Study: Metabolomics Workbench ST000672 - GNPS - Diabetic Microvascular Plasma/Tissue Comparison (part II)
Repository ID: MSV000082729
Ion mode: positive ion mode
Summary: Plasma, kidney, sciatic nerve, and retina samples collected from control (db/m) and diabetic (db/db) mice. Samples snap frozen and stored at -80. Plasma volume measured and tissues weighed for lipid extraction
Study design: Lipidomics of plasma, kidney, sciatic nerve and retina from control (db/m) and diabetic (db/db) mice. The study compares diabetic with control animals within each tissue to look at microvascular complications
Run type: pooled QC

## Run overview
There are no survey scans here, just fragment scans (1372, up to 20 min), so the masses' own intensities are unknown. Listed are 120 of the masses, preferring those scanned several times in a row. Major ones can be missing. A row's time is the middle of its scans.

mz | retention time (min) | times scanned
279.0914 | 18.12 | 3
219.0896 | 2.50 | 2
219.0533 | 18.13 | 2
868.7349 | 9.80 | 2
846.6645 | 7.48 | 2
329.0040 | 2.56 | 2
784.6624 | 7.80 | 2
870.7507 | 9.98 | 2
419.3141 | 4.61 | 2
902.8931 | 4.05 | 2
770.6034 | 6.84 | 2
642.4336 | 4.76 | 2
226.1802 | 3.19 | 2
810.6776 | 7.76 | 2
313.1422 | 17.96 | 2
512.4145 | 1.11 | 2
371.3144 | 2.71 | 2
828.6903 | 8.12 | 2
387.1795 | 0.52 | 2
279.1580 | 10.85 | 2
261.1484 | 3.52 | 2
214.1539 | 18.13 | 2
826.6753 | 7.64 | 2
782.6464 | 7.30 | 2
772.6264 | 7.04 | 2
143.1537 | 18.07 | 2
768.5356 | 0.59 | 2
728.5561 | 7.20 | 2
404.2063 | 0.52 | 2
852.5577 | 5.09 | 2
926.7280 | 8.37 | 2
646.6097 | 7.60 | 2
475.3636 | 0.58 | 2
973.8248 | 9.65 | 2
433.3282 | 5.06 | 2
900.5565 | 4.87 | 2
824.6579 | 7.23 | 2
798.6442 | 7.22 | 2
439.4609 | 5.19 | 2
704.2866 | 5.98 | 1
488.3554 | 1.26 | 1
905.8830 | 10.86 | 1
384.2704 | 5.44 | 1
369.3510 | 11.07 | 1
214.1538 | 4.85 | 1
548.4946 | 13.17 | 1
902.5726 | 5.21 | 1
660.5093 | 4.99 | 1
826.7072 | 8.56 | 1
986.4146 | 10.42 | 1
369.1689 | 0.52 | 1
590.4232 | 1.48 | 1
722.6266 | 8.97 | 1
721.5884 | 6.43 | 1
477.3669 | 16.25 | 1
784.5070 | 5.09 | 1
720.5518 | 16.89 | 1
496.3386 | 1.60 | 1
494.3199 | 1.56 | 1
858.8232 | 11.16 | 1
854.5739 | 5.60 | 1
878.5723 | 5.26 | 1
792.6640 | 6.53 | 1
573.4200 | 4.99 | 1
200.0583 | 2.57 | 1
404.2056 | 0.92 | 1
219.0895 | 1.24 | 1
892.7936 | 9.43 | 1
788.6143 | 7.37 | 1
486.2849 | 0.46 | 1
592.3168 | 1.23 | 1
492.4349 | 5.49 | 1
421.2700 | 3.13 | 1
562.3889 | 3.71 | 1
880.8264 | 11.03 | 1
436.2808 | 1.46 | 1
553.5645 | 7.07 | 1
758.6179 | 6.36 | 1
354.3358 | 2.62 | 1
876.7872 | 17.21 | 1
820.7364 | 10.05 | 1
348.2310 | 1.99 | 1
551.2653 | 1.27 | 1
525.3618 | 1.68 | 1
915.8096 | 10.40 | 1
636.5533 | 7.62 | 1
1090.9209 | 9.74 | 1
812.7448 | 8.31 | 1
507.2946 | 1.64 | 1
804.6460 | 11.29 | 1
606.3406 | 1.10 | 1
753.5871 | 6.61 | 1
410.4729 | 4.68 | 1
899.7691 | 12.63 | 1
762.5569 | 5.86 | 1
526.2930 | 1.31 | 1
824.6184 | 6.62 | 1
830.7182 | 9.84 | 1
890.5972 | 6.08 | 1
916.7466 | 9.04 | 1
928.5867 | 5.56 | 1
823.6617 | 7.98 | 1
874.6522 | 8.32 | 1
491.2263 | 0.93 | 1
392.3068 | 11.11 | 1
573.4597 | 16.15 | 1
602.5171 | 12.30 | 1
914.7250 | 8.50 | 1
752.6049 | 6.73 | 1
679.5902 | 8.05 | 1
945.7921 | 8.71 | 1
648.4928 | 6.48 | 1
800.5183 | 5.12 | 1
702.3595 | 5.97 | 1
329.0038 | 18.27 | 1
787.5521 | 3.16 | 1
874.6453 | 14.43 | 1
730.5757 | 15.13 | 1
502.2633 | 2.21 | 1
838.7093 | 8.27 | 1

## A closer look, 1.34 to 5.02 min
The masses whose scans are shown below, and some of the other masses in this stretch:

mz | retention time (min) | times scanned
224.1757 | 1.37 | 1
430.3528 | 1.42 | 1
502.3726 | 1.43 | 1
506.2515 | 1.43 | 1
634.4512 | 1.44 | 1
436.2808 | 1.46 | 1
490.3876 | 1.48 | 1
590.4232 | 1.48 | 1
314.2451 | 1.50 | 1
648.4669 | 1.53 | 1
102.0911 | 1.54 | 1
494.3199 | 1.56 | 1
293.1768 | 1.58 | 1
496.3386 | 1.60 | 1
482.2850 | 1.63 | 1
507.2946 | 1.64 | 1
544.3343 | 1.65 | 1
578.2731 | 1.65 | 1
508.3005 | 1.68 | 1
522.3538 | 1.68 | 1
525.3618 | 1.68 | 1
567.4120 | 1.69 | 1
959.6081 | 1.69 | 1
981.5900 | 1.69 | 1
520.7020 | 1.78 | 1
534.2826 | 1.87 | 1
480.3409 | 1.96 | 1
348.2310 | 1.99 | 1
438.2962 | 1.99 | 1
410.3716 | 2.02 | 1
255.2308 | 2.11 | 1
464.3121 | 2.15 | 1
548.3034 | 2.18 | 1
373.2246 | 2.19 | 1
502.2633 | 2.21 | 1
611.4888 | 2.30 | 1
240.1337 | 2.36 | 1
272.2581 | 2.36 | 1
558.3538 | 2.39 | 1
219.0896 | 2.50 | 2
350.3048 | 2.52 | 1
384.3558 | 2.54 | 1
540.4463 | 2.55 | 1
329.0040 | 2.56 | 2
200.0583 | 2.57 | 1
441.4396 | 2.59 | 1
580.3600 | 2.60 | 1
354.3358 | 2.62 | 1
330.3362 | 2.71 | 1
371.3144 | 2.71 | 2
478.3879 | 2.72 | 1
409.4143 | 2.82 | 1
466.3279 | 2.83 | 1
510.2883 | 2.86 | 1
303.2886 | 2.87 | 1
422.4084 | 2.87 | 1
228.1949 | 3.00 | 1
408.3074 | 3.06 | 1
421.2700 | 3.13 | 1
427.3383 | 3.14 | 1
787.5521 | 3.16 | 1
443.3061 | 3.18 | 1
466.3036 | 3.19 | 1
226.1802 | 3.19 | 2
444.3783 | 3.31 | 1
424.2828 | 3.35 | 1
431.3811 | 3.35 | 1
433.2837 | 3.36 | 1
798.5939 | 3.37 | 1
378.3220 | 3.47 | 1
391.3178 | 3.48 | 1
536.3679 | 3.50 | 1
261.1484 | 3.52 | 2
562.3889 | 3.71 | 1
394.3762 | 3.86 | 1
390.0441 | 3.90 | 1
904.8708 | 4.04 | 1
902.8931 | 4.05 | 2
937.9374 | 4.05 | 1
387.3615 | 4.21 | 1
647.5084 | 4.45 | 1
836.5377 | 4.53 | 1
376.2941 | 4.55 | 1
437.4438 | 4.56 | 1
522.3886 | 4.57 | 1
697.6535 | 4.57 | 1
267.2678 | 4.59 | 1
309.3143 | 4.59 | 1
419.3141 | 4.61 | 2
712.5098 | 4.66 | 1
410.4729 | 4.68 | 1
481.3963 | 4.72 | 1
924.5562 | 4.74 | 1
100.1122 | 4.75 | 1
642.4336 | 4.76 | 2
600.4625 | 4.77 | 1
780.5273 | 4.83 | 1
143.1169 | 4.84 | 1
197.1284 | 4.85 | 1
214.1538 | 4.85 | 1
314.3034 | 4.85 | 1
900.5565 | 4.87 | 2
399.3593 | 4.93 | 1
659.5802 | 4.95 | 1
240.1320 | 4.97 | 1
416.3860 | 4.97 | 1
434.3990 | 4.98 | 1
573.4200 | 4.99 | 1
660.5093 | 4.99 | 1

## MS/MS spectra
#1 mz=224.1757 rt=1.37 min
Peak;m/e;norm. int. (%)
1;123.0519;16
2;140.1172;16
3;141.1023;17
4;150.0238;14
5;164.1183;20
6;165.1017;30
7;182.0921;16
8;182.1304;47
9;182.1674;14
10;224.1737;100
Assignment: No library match. No formula scored well. Precursor loses C3H6 to 182.1304.

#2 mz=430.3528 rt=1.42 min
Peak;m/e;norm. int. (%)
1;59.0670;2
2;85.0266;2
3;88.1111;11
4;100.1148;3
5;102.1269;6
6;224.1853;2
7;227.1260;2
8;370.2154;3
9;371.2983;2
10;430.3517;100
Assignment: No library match. No formula scored well. By mass alone: 102.1269 C6H16N+.

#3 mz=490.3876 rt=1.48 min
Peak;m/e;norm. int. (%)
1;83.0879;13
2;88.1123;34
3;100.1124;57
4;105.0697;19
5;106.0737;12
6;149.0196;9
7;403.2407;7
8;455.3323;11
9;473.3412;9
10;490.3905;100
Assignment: The ion is C30H52NO4+. Confidence 0.97.
Peak assignments:
  490.3905 precursor
  105.0697 C8H9+
  100.1124 C6H14N+
  88.1123 C5H14N+
Chance of each structure:
  Maslinic acid, CC1(C)CCC2(C(=O)O)CCC3(C)C(=CCC4C5(C)CC(O)C(O)C(C)(C)C5CCC43C)C2C1 as [M+NH4]+, p=20%
  CC(CCC(=O)NC1CCCCC1)C1CCC2C3C(O)CC4CC(O)CCC4(C)C3CC(O)C12C as [M+H]+, p=9%
  Hederagenin, CC1(C)CCC2(C(=O)O)CCC3(C)C(=CCC4C5(C)CCC(O)C(C)(CO)C5CCC43C)C2C1 as [M+NH4]+, p=9%
  something else, p=62%

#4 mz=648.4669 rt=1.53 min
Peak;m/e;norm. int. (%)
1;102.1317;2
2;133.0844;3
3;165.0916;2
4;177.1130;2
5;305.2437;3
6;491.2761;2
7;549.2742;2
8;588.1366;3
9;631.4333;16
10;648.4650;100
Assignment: The ion is C34H66NO10+. This scan alone may not settle the call.

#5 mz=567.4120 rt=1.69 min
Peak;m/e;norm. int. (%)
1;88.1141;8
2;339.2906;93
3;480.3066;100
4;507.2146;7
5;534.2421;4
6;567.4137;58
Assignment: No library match. Ranked ion formulas (unconfirmed): C28H60N2O7P+ 0.22.

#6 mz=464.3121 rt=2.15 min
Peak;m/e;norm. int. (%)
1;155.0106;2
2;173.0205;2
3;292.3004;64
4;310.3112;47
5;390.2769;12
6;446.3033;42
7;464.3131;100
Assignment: The ion is C23H47NO6P+. Confidence 1.00. Class: Glycerophospholipids.
Peak assignments:
  464.3131 precursor
  446.3033 C23H45NO5P+ (loss of H2O)
  390.2769 C20H41NO4P+ (loss of C3H6O2)
  310.3112 C20H40NO+ (loss of C3H7O5P)
  292.3004 C20H38N+ (loss of C3H9O6P)

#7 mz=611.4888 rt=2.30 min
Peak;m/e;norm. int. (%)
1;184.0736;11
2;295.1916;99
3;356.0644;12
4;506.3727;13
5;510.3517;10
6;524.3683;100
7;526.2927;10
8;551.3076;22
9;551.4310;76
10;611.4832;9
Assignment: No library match. Ranked ion formulas (unconfirmed): C36H67O7+ 0.11.

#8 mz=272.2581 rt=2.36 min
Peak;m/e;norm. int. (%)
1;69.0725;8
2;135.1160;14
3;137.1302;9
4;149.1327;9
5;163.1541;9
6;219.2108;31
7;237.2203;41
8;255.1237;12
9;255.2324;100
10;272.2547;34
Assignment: The ion is C16H34NO2+. Confidence 1.00.
Peak assignments:
  255.2324 C16H31O2+ (loss of NH3)
  237.2203 C16H29O+ (loss of H2O + NH3)
  219.2108 C16H27+ (loss of 2 H2O + NH3)
  149.1327 C11H17+
  135.1160 C10H15+

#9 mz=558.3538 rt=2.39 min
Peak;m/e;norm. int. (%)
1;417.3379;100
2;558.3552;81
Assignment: LPE 24:4, C29H52NO7P, [M+H]+; lysophosphatidylethanolamine by its class-specific fragments.
Peak assignments:
  558.3552 precursor
  417.3379 C27H45O3+ (loss of C2H8NO4P)

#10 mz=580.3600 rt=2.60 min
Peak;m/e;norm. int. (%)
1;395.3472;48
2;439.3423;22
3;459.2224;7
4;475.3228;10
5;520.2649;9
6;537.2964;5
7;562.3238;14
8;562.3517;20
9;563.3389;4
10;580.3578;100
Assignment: The ion is C28H55NO9P+. This scan alone may not settle the call.

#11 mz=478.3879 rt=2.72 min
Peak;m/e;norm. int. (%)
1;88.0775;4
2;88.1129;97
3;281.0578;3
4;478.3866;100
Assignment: The ion is C29H52NO4+. This scan alone may not settle the call. Confidence 0.95.
Peak assignments:
  478.3866 precursor
  88.1129 C5H14N+

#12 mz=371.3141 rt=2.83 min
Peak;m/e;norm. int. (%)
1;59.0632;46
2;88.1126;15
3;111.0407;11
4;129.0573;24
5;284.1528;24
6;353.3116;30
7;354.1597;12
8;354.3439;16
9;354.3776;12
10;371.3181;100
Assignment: Likely siloxane background ion. This scan alone may not settle the call. Confidence 0.93.

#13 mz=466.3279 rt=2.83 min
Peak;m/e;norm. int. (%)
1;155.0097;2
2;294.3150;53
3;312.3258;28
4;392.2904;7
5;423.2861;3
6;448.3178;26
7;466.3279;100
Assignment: The ion is C23H49NO6P+. Confidence 1.00. Class: Glycerophospholipids.
Peak assignments:
  466.3279 precursor
  448.3178 C23H47NO5P+ (loss of H2O)
  423.2861 C21H44O6P+ (loss of C2H5N)
  392.2904 C20H43NO4P+ (loss of C3H6O2)
  312.3258 C20H42NO+ (loss of C3H7O5P)
  294.3150 C20H40N+ (loss of C3H9O6P)

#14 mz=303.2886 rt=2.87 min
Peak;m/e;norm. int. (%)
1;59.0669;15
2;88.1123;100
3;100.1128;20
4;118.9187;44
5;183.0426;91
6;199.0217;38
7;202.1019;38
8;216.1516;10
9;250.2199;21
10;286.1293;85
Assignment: Ion formula probably C18H39O3+. This ion alone may not settle the call.

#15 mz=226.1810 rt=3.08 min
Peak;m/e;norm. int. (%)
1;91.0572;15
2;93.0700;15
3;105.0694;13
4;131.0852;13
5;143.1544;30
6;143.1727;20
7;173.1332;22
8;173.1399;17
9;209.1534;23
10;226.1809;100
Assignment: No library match. No formula scored well. By mass alone: 93.0700 C7H9+.

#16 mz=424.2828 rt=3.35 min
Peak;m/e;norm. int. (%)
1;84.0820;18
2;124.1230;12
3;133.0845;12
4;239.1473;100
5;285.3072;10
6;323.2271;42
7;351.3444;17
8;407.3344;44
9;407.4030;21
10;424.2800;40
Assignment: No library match. No formula scored well.

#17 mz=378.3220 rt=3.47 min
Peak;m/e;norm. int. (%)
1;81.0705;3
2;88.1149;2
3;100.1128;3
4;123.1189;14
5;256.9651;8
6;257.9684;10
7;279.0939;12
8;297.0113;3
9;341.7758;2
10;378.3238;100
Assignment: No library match. No formula scored well. By mass alone: 100.1128 C6H14N+, 81.0705 C6H9+.

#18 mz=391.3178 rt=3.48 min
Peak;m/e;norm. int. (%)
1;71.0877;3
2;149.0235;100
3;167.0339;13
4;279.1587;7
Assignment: Ion formula probably C25H43O3+. This scan alone may not settle the call.

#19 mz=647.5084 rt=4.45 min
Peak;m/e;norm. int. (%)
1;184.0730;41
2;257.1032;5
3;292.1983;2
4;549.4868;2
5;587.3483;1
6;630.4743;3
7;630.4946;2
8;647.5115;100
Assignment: Lipid: SM 30:1;O2 (C35H71N2O6P, [M+H]+). Sum composition; the individual chains are not resolved.
Peak assignments:
  647.5115 precursor
  184.0730 C5H15NO4P+

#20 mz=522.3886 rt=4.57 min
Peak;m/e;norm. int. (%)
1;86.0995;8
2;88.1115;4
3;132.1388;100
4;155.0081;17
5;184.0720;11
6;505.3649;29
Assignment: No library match. Ranked ion formulas (unconfirmed): C29H52N3O5+ 0.85. Assuming C29H52N3O5+: fragments: 505.3649 C29H49N2O5+, 184.0720 C7H10N3O3+, 155.0081 C5H3N2O4+, 132.1388 C7H18NO+. Precursor loses NH3 to 505.3649.

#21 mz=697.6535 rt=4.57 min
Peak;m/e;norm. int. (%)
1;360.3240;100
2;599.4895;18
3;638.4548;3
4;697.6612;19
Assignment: Ion formula probably C44H86N2NaO2+. This scan alone may not settle the call. Confidence 0.84.
Peak assignments:
  697.6612 precursor
  360.3240 C22H43NNaO+

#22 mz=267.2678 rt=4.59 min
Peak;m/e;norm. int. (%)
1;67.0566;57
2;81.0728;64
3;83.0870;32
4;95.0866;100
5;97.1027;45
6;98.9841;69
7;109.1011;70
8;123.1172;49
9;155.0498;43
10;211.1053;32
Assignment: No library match. No formula scored well. By mass alone: 123.1172 C9H15+, 109.1011 C8H13+.

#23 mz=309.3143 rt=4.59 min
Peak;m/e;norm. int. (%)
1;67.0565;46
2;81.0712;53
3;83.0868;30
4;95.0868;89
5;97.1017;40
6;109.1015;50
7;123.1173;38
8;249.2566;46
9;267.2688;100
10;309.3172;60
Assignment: C21H41O+; most likely C21H40O as [M+H]+. No structure assigned. Confidence 0.76.
Peak assignments:
  309.3172 precursor
  267.2688 C18H35O+ (loss of C3H6)
  249.2566 C18H33+ (loss of C3H8O)
  123.1173 C9H15+ (loss of C12H26O)
  109.1015 C8H13+
  97.1017 C7H13+

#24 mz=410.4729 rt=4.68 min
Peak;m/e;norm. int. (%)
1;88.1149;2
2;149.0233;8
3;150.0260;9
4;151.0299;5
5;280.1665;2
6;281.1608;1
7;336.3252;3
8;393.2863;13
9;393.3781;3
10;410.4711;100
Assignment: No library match. No formula scored well.

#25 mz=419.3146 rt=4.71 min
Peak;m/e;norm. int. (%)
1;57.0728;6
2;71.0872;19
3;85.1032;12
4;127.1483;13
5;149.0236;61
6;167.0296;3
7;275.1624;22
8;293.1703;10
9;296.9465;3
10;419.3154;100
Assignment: Ion formula probably C26H43O4+. This ion alone may not settle the call. Confidence 0.86.
Peak assignments:
  419.3154 precursor
  149.0236 C8H5O3+
  127.1483 C9H19+

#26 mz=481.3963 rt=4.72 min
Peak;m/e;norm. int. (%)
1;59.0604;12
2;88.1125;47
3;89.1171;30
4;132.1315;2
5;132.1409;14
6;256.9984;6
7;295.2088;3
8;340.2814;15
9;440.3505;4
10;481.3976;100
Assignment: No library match. No formula scored well. By mass alone: 88.1125 C5H14N+, 59.0604 C2H7N2+.

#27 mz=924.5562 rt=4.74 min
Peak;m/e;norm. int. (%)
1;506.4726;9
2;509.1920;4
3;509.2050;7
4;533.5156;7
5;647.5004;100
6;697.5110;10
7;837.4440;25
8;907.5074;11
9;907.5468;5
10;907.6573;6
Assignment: The ion is C49H83NO13P+. Confidence 0.98. Class: Glycerophospholipids. This scan alone may not settle the call.
Peak assignments:
  509.1920 C25H34O9P+

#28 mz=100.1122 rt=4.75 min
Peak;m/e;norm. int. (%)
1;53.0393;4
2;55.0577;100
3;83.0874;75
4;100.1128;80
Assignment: The ion is C6H14N+.

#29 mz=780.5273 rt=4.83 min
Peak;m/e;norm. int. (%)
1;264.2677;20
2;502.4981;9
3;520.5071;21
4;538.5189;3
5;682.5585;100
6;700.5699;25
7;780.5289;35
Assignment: C40H78NO11S+; most likely C40H77NO11S as [M+H]+. No structure assigned. Confidence 0.97. Class: Sphingolipids.
Peak assignments:
  780.5289 precursor
  700.5699 C40H78NO8+ (loss of SO3)
  682.5585 C40H76NO7+ (loss of H2O4S)
  520.5071 C34H66NO2+
  502.4981 C34H64NO+
  264.2677 C18H34N+

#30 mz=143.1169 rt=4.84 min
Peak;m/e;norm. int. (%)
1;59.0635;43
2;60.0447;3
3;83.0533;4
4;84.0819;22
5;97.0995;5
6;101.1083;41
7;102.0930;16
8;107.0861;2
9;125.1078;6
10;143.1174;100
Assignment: Ion formula probably C7H15N2O+. This spectrum alone may not be enough to confirm it.

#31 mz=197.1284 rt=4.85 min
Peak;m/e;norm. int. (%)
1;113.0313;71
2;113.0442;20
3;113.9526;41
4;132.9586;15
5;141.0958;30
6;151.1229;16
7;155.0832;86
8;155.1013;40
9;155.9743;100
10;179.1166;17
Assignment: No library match. No formula scored well. Precursor loses C3H6 to 155.0832, CH2O2 to 151.1229. By mass alone: 151.1229 C9H15N2+.

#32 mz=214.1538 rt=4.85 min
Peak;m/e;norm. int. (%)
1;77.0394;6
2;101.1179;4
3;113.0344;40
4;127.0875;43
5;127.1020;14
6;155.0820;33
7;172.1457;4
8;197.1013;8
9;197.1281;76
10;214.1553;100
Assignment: Ion formula probably C10H20N3O2+. Confidence 0.74.
Peak assignments:
  214.1553 precursor
  197.1281 C10H17N2O2+ (loss of NH3)
  155.0820 C7H11N2O2+ (loss of C3H9N)
  127.0875 C6H11N2O+ (loss of C4H9NO)
  113.0344 C4H5N2O2+ (loss of C6H15N)
  77.0394 C6H5+

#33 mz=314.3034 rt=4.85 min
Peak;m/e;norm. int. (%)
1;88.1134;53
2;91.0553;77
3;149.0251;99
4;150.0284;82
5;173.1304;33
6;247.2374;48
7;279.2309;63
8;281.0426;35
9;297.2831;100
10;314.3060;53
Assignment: The ion is C19H40NO2+. This scan alone may not settle the call.

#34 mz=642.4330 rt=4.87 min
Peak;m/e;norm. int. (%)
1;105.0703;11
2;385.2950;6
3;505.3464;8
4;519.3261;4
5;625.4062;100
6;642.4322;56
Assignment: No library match. No formula scored well. By mass alone: 105.0703 C8H9+.

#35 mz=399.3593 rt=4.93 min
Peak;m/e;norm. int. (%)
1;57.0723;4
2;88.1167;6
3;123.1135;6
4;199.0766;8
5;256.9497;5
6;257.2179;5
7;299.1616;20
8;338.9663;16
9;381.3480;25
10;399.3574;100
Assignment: Ion formula probably C23H47N2O3+. This scan alone may not settle the call.

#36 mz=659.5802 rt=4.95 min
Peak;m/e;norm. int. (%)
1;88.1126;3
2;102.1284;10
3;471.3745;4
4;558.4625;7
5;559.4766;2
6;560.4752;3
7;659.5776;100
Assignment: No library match. No formula scored well. By mass alone: 102.1284 C6H16N+, 88.1126 C5H14N+.

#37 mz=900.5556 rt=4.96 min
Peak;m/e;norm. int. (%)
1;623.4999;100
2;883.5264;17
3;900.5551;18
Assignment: C47H83NO13P+; most likely C47H79O13P as [M+NH4]+. No structure assigned. Confidence 0.90. Class: Glycerophospholipids.

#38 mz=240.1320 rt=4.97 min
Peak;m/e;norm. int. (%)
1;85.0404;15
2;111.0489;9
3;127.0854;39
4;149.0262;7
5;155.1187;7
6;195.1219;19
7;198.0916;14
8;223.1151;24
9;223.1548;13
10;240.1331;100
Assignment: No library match. No formula scored well. By mass alone: 155.1187 C8H15N2O+, 85.0404 C3H5N2O+.

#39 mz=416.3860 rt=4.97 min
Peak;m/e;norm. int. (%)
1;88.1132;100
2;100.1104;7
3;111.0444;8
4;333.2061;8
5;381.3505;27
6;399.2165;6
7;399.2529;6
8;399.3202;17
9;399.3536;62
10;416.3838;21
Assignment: Ion formula probably C28H50NO+. This scan alone may not settle the call.

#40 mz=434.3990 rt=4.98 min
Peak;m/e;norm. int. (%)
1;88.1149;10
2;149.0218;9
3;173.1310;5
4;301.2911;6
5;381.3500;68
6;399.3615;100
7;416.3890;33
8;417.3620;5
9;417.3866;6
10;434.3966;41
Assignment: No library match. Ranked ion formulas (unconfirmed): C28H52NO2+ 0.93. Top candidate: [M+H]+ of C28H51NO2. Assuming C28H52NO2+: peaks explained: 416.3890 C28H50NO+, 399.3615 C28H47O+, 381.3500 C28H45+. Precursor loses H2O to 416.3890.

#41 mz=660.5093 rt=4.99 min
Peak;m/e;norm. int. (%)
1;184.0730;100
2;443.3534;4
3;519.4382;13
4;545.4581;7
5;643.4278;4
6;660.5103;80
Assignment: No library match. Ranked ion formulas (unconfirmed): C40H71NO4P+ 0.24.

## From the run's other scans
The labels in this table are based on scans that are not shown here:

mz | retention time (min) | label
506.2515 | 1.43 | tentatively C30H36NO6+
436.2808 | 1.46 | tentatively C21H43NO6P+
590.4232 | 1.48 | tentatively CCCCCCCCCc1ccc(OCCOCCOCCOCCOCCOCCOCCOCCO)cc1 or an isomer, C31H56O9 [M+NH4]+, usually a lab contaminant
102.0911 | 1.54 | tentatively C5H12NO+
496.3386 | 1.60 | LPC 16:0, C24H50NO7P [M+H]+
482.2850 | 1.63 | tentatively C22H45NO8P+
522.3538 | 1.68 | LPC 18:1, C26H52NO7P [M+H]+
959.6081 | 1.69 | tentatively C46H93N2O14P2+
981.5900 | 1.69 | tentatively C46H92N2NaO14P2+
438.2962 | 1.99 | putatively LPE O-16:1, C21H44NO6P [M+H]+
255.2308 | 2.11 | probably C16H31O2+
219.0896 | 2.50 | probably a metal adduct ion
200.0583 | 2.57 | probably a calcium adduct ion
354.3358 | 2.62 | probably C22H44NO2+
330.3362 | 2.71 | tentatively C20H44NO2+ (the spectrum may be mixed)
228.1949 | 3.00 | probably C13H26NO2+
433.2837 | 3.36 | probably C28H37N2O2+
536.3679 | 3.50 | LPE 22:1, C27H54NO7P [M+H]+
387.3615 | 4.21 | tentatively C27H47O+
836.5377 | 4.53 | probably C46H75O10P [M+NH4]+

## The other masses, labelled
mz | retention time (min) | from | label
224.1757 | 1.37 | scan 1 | unknown
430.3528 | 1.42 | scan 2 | unknown
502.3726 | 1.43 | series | likely an ethoxylated polymer, in a series 44.026 Da apart in neutral mass
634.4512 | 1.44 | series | likely an ethoxylated polymer, in a series 44.026 Da apart in neutral mass
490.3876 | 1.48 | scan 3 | C30H52NO4+
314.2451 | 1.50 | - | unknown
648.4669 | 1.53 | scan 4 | probably C34H66NO10+
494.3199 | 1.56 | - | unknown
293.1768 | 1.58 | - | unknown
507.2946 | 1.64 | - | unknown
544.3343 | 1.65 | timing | probably [M+Na]+ of the molecule that gives 522.3538 (LPC 18:1)
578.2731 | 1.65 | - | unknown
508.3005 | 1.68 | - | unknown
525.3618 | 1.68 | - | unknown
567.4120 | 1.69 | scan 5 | unknown
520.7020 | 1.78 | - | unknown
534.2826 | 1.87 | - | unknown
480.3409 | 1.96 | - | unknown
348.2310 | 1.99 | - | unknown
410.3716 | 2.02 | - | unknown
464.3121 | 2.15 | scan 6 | C23H47NO6P+
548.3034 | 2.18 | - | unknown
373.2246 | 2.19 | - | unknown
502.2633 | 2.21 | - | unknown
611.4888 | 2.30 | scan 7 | unknown
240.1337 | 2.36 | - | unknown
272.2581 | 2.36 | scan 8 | C16H34NO2+
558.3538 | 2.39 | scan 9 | LPE 24:4, C29H52NO7P [M+H]+
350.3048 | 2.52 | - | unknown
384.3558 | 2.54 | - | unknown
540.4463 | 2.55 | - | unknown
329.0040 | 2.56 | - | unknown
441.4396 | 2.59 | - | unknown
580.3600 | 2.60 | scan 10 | probably C28H55NO9P+
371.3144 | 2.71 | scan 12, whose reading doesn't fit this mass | unknown
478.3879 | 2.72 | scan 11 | probably C29H52NO4+
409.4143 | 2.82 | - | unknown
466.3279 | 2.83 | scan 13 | C23H49NO6P+
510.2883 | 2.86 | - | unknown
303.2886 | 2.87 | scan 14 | tentatively C18H39O3+
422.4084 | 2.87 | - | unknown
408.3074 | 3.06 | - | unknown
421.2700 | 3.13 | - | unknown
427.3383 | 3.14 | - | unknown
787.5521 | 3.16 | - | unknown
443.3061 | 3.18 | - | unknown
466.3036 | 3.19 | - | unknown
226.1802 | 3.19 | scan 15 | unknown
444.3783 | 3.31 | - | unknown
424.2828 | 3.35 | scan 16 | unknown
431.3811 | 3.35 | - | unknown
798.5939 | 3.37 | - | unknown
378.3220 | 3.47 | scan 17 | unknown
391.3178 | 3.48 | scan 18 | tentatively C25H43O3+
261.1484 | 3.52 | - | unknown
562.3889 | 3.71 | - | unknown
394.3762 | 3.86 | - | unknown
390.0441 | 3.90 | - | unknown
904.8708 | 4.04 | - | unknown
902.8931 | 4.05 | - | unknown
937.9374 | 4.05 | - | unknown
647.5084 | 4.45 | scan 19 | SM 30:1;O2, C35H71N2O6P [M+H]+
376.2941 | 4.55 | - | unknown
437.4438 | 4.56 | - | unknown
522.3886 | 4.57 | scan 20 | unknown
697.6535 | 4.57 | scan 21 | tentatively C44H86N2NaO2+
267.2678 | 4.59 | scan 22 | unknown
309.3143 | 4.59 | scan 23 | probably C21H40O [M+H]+
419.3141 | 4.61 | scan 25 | tentatively C26H43O4+
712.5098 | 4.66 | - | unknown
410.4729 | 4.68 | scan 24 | unknown
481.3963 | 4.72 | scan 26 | unknown
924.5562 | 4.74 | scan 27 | probably C49H83NO13P+
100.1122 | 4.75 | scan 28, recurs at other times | probably C6H14N+ (perhaps background, or a peak's tail)
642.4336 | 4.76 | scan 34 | unknown
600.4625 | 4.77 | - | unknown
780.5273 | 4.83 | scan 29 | probably C40H77NO11S [M+H]+
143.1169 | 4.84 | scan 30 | tentatively C7H15N2O+
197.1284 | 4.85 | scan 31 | unknown
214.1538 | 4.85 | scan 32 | tentatively C10H20N3O2+
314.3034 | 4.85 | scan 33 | probably C19H40NO2+
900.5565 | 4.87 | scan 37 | probably C47H79O13P [M+NH4]+
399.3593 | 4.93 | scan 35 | tentatively C23H47N2O3+
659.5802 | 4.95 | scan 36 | unknown
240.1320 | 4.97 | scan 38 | unknown
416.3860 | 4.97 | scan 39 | tentatively C28H50NO+
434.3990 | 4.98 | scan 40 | unknown
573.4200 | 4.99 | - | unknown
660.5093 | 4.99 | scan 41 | unknown

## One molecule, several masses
- At 1.68 min, 2 masses probably come from one molecule, LPC 18:1 (C26H52NO7P): 522.3538 [M+H]+ and 544.3343 [M+Na]+.